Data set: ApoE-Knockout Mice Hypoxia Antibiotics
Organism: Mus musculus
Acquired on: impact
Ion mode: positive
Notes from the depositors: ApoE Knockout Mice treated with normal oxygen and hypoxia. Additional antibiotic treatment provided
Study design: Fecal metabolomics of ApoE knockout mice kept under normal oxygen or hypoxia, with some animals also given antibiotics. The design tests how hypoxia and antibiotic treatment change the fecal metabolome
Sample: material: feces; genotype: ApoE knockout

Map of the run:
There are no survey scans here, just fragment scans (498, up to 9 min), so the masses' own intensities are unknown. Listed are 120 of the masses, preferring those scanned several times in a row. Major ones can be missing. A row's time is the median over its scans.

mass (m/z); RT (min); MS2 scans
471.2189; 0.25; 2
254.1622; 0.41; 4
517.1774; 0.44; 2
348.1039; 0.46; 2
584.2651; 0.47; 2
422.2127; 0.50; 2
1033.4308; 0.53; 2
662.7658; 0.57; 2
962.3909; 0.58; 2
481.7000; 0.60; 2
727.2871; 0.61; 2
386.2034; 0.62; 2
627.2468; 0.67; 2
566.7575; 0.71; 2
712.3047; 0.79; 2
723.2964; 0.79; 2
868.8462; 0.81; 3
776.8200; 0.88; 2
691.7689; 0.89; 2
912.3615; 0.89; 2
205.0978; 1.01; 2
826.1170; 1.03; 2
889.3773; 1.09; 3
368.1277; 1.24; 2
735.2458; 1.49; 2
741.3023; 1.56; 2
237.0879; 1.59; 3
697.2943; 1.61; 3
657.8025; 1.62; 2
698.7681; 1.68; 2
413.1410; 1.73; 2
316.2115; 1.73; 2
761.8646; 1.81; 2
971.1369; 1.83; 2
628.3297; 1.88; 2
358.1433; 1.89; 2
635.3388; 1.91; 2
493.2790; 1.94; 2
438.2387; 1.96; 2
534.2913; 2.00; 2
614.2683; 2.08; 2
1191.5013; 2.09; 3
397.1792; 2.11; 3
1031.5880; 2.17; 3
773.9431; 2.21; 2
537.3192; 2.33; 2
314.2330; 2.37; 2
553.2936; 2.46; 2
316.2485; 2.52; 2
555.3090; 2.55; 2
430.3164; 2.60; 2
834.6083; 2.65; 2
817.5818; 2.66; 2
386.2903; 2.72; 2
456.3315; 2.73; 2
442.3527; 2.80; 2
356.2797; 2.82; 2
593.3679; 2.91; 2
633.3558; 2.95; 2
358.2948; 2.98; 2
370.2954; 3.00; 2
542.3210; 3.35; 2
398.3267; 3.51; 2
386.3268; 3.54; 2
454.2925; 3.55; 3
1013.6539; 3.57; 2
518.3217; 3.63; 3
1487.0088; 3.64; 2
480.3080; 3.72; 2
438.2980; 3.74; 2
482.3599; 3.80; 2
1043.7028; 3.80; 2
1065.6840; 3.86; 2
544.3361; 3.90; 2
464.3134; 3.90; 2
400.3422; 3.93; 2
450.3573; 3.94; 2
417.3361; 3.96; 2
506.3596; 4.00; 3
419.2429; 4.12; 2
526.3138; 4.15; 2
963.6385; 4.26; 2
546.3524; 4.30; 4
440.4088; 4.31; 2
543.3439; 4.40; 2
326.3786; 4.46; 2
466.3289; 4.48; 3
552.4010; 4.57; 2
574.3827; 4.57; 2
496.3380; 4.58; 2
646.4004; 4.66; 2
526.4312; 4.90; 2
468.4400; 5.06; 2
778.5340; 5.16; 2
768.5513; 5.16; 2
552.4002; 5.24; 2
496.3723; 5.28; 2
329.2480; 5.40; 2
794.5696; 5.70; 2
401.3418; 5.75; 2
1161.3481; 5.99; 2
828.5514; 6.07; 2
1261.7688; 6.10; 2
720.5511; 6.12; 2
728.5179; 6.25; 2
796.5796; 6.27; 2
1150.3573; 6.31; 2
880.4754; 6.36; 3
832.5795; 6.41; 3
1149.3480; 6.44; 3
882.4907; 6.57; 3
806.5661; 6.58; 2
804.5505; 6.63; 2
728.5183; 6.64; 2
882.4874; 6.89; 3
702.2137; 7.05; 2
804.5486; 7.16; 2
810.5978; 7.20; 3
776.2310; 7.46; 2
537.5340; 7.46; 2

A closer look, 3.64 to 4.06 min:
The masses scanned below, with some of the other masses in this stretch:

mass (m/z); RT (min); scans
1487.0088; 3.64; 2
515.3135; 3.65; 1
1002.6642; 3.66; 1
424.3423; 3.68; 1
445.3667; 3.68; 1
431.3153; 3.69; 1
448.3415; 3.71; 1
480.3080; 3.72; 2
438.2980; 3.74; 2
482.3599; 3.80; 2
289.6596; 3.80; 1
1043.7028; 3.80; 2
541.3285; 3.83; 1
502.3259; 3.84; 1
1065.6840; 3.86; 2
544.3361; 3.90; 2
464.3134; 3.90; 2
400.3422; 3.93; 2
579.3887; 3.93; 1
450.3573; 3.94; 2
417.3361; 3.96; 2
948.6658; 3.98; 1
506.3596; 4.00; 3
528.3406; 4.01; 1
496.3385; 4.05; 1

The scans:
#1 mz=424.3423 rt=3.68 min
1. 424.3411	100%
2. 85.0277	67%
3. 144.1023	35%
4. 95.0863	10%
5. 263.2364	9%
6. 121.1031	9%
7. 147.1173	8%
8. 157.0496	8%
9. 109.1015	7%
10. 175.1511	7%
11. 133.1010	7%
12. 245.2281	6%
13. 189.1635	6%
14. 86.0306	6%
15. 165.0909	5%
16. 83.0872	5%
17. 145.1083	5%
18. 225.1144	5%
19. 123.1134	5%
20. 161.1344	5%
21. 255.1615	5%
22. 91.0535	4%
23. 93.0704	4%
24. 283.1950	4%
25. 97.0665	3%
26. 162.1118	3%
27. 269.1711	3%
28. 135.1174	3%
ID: [M]+ of CAR 18:2, C25H46NO4. Confidence 0.91.
Peak formulas, by exact mass: m/z 85.0277 C4H5O2+; m/z 91.0535 C7H7+; m/z 93.0704 C7H9+; m/z 95.0863 C7H11+; m/z 109.1015 C8H13+; m/z 133.1010 C10H13+; m/z 135.1174 C10H15+; m/z 144.1023 C7H14NO2+; m/z 147.1173 C11H15+; m/z 157.0496 C7H9O4+; m/z 162.1118 C7H16NO3+; m/z 165.0909 C10H13O2+; m/z 189.1635 C14H21+; m/z 263.2364 C18H31O+; m/z 424.3411 C25H46NO4+ precursor

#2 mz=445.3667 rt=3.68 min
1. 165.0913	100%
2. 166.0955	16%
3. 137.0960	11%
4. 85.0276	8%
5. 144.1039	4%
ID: Likely formula C29H48O3 ([M+H]+, ion C29H49O3+). A better scan would help confirm this. Confidence 0.85.
Peak formulas, by exact mass: m/z 85.0276 C4H5O2+; m/z 137.0960 C9H13O+; m/z 165.0913 C10H13O2+
Chance of each structure for C29H48O3 [M+H]+: 0.08 Cc1c(C)c2c(c(C)c1O)CCC(C)(CCCC(C)CCCC(C)CCCC(C)C=O)O2 (in silico); 0.04 Cc1c(C)c2c(c(C)c1O)CCC(C)(CCCC(C)CCCC(C)CCCC1(C)CO1)O2 (in silico); 0.03 Cc1c(C)c2c(c(C)c1O)CC(=O)C(C)(CCCC(C)CCCC(C)CCCC(C)C)O2; 0.85 none of these

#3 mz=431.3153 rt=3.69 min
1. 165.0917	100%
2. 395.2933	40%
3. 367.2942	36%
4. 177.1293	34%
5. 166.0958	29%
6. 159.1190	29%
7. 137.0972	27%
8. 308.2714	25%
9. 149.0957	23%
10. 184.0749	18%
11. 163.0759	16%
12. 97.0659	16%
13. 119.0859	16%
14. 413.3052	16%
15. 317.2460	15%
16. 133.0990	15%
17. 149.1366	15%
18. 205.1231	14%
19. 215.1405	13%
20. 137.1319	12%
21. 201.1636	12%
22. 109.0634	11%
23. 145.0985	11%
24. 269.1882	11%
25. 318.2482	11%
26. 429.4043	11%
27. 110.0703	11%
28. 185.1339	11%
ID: Ion formula C27H43O4+; adduct and structure open.

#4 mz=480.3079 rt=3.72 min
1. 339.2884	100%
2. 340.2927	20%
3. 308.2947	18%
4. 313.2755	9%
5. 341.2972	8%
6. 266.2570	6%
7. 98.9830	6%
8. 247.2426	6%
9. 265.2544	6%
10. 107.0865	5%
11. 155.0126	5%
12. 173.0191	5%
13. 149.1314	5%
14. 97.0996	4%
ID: [M+H]+ of LPE 18:1, C23H46NO7P (rule-based lipid annotation).
Peak formulas, by exact mass: m/z 107.0865 C8H11+; m/z 247.2426 C18H31+; m/z 308.2947 C20H38NO+; m/z 313.2755 C19H37O3+; m/z 339.2884 C21H39O3+

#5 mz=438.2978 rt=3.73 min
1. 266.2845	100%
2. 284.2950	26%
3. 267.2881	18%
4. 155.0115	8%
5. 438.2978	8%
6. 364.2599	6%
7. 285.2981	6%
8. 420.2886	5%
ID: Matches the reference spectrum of LPE O-16:1: C21H44NO6P, ion [M+H]+.
Peak formulas, by exact mass: m/z 266.2845 C18H36N+; m/z 284.2950 C18H38NO+; m/z 364.2599 C18H39NO4P+ loss of C3H6O2; m/z 420.2886 C21H43NO5P+ loss of H2O; m/z 438.2978 C21H45NO6P+ precursor

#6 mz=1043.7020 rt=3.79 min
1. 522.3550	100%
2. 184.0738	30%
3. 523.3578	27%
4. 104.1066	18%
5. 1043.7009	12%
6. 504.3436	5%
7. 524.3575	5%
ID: Ion formula C52H105N2O14P2+; adduct and structure open. Much of the strong signal is not assigned to this ion.

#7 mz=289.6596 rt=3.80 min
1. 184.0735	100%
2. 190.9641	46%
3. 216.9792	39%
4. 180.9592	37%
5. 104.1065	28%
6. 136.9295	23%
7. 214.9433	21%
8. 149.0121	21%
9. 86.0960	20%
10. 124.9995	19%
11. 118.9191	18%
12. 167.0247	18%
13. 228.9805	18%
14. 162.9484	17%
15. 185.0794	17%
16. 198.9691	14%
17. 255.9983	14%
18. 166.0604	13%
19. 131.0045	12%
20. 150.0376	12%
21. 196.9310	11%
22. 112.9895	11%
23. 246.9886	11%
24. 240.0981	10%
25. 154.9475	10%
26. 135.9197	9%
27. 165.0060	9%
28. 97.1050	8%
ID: Low-mass fragments fit 86.0960 C5H12N+.

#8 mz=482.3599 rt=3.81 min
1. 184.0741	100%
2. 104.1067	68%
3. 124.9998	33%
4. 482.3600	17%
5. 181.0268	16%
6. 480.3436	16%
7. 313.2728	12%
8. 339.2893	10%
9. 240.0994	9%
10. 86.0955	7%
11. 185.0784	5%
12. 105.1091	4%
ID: Tentative: LPC O-16:0 (C24H52NO6P, [M+H]+).
Peak formulas, by exact mass: m/z 104.1067 C5H14NO+; m/z 124.9998 C2H6O4P+; m/z 181.0268 C5H10O5P+; m/z 184.0741 C5H15NO4P+; m/z 240.0994 C8H19NO5P+; m/z 482.3600 C24H53NO6P+ precursor

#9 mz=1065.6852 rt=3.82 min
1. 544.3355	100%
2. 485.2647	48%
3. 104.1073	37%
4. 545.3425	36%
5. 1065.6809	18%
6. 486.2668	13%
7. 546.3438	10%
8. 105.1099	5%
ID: Ion formula C52H104N2NaO14P2+; adduct and structure open. Much of the strong signal is not assigned to this ion.

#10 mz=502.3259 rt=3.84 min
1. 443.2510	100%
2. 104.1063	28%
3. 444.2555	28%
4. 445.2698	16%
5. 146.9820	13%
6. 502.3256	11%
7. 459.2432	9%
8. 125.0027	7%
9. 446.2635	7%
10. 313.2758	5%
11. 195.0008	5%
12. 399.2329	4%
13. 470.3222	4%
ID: Likely formula C24H50NO6P ([M+Na]+, ion C24H50NNaO6P+). Confidence 0.94.
Peak formulas, by exact mass: m/z 104.1063 C5H14NO+; m/z 146.9820 C2H5NaO4P+; m/z 443.2510 C21H41NaO6P+ loss of C3H9N; m/z 445.2698 C21H43NaO6P+ loss of C3H7N; m/z 446.2635 C20H42NNaO6P+ loss of C4H8; m/z 502.3256 C24H50NNaO6P+ precursor

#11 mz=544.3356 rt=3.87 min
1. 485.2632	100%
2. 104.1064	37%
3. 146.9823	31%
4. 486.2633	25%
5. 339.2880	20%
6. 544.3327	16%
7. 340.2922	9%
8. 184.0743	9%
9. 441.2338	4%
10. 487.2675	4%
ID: Ion formula C26H52NNaO7P+; adduct and structure open. Confidence 1.00.
Peak formulas, by exact mass: m/z 104.1064 C5H14NO+; m/z 146.9823 C2H5NaO4P+; m/z 485.2632 C23H43NaO7P+ loss of C3H9N; m/z 544.3327 C26H52NNaO7P+ precursor

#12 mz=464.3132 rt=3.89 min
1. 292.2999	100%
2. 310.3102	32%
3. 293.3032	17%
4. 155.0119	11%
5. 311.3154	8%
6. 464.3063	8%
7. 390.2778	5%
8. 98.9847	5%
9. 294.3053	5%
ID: Likely formula C23H46NO6P ([M+H]+, ion C23H47NO6P+). Confidence 0.97.
Peak formulas, by exact mass: m/z 98.9847 H4O4P+; m/z 292.2999 C20H38N+; m/z 310.3102 C20H40NO+; m/z 390.2778 C20H41NO4P+ loss of C3H6O2
Chance of each structure for C23H46NO6P [M+H]+: 0.14 CCCCCC=CCC=CCCCCCCCCNCCOP(=O)(O)OCC(O)CO (in silico); 0.86 none of these

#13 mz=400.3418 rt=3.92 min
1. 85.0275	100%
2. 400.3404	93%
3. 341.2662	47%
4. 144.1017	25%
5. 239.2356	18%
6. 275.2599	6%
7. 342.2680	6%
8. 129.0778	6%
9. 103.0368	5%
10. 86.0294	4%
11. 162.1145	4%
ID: [M+H]+ of CAR 16:0, C23H45NO4 (rule-based lipid annotation).
Peak formulas, by exact mass: m/z 85.0275 C4H5O2+; m/z 144.1017 C7H14NO2+; m/z 239.2356 C16H31O+; m/z 400.3404 C23H46NO4+ precursor

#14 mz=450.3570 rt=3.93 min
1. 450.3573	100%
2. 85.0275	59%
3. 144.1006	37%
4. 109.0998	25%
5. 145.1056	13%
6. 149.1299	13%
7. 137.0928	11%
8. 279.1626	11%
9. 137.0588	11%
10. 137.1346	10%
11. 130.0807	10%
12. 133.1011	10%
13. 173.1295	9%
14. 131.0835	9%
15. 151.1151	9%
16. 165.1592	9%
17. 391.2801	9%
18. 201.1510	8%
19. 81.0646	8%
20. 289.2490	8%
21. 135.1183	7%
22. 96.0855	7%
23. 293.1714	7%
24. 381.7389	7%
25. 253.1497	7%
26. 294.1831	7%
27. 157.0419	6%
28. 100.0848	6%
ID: Tentative composition C27H48NO4+.

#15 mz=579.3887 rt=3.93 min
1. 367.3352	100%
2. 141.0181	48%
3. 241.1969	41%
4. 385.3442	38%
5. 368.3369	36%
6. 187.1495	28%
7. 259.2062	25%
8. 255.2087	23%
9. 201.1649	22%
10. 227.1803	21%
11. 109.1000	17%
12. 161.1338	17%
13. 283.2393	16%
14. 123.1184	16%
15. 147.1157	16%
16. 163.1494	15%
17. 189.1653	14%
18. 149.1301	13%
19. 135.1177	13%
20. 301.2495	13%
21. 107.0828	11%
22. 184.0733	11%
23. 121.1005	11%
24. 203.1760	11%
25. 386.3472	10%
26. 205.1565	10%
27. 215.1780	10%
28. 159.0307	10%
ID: Ion formula C33H55O8+; adduct and structure open.

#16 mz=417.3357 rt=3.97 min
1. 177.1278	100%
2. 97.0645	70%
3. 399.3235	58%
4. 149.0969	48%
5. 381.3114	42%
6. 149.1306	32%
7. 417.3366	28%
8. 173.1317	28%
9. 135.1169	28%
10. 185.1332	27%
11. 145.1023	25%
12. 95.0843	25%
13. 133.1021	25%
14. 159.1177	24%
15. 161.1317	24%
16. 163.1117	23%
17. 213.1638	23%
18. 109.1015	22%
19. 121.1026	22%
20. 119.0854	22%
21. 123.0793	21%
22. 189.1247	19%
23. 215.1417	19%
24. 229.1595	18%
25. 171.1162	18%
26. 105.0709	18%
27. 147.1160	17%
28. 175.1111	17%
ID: Likely formula C27H44O3 ([M+H]+, ion C27H45O3+). Confidence 0.78.
Peak formulas, by exact mass: m/z 97.0645 C6H9O+; m/z 109.1015 C8H13+; m/z 119.0854 C9H11+; m/z 133.1021 C10H13+; m/z 135.1169 C10H15+; m/z 147.1160 C11H15+; m/z 149.0969 C10H13O+; m/z 159.1177 C12H15+; m/z 161.1317 C12H17+; m/z 163.1117 C11H15O+; m/z 171.1162 C13H15+; m/z 173.1317 C13H17+; m/z 175.1111 C12H15O+; m/z 177.1278 C12H17O+; m/z 185.1332 C14H17+; m/z 213.1638 C16H21+; m/z 215.1417 C15H19O+; m/z 229.1595 C16H21O+; m/z 399.3235 C27H43O2+ loss of H2O; m/z 417.3366 C27H45O3+ precursor

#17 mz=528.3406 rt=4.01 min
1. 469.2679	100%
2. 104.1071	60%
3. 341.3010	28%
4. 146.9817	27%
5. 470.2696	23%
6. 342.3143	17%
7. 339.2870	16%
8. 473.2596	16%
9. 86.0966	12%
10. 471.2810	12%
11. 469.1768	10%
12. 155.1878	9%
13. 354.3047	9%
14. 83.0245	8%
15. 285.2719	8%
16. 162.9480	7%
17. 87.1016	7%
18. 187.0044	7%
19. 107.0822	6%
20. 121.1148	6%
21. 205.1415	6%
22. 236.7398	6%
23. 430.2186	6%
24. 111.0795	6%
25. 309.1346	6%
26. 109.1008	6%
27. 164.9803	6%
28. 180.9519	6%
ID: Tentatively the lipid LPC O-18:2 (C26H52NO6P, [M+Na]+). Confidence 0.59.
Peak formulas, by exact mass: m/z 86.0966 C5H12N+; m/z 104.1071 C5H14NO+; m/z 109.1008 C8H13+; m/z 111.0795 C7H11O+; m/z 146.9817 C2H5NaO4P+; m/z 339.2870 C19H40NaO3+; m/z 469.2679 C23H43NaO6P+ loss of C3H9N

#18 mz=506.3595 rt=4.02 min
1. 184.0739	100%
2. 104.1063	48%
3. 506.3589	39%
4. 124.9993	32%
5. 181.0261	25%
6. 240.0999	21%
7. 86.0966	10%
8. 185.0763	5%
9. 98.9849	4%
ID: Elutes with scan 17, and together they fit one molecule, C26H52NO6P, as [M+Na]+ there and [M+H]+ here. Tentatively the lipid LPC O-18:2 (C26H52NO6P, [M+H]+). Confidence 0.51.
Peak formulas, by exact mass: m/z 86.0966 C5H12N+; m/z 98.9849 H4O4P+; m/z 104.1063 C5H14NO+; m/z 124.9993 C2H6O4P+; m/z 181.0261 C5H10O5P+; m/z 184.0739 C5H15NO4P+; m/z 240.0999 C8H19NO5P+; m/z 506.3589 C26H53NO6P+ precursor

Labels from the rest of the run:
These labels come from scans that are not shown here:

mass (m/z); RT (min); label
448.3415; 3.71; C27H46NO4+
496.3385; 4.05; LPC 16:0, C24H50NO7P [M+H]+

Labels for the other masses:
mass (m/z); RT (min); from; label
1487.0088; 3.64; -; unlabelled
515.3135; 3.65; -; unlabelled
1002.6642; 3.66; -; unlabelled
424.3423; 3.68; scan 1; CAR 18:2, C25H46NO4 [M]+
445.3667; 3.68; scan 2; probably C29H48O3 [M+H]+
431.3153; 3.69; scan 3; probably C27H43O4+
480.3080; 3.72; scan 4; LPE 18:1, C23H46NO7P [M+H]+
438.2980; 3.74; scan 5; putatively LPE O-16:1, C21H44NO6P [M+H]+
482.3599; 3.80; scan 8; tentatively LPC O-16:0 or an isomer, C24H52NO6P [M+H]+
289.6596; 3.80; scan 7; unlabelled
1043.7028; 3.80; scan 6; probably C52H105N2O14P2+ (the spectrum may be mixed)
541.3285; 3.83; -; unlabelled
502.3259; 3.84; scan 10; probably C24H50NO6P [M+Na]+
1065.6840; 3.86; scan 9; probably C52H104N2NaO14P2+ (the spectrum may be mixed)
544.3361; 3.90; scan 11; C26H52NNaO7P+
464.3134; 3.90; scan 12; probably C23H46NO6P [M+H]+
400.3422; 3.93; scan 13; CAR 16:0, C23H45NO4 [M+H]+
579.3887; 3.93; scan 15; probably C33H55O8+
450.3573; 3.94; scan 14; tentatively C27H48NO4+
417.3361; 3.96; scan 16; probably C27H44O3 [M+H]+
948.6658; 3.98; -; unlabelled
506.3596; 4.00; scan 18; tentatively LPC O-18:2, C26H52NO6P [M+H]+
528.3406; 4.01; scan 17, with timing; probably [M+Na]+ of the molecule that gives 506.3596 (tentatively LPC O-18:2)

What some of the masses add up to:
- At 4.00 min, 2 masses probably come from one molecule, tentatively LPC O-18:2 (C26H52NO6P): 506.3596 [M+H]+ and 528.3406 [M+Na]+.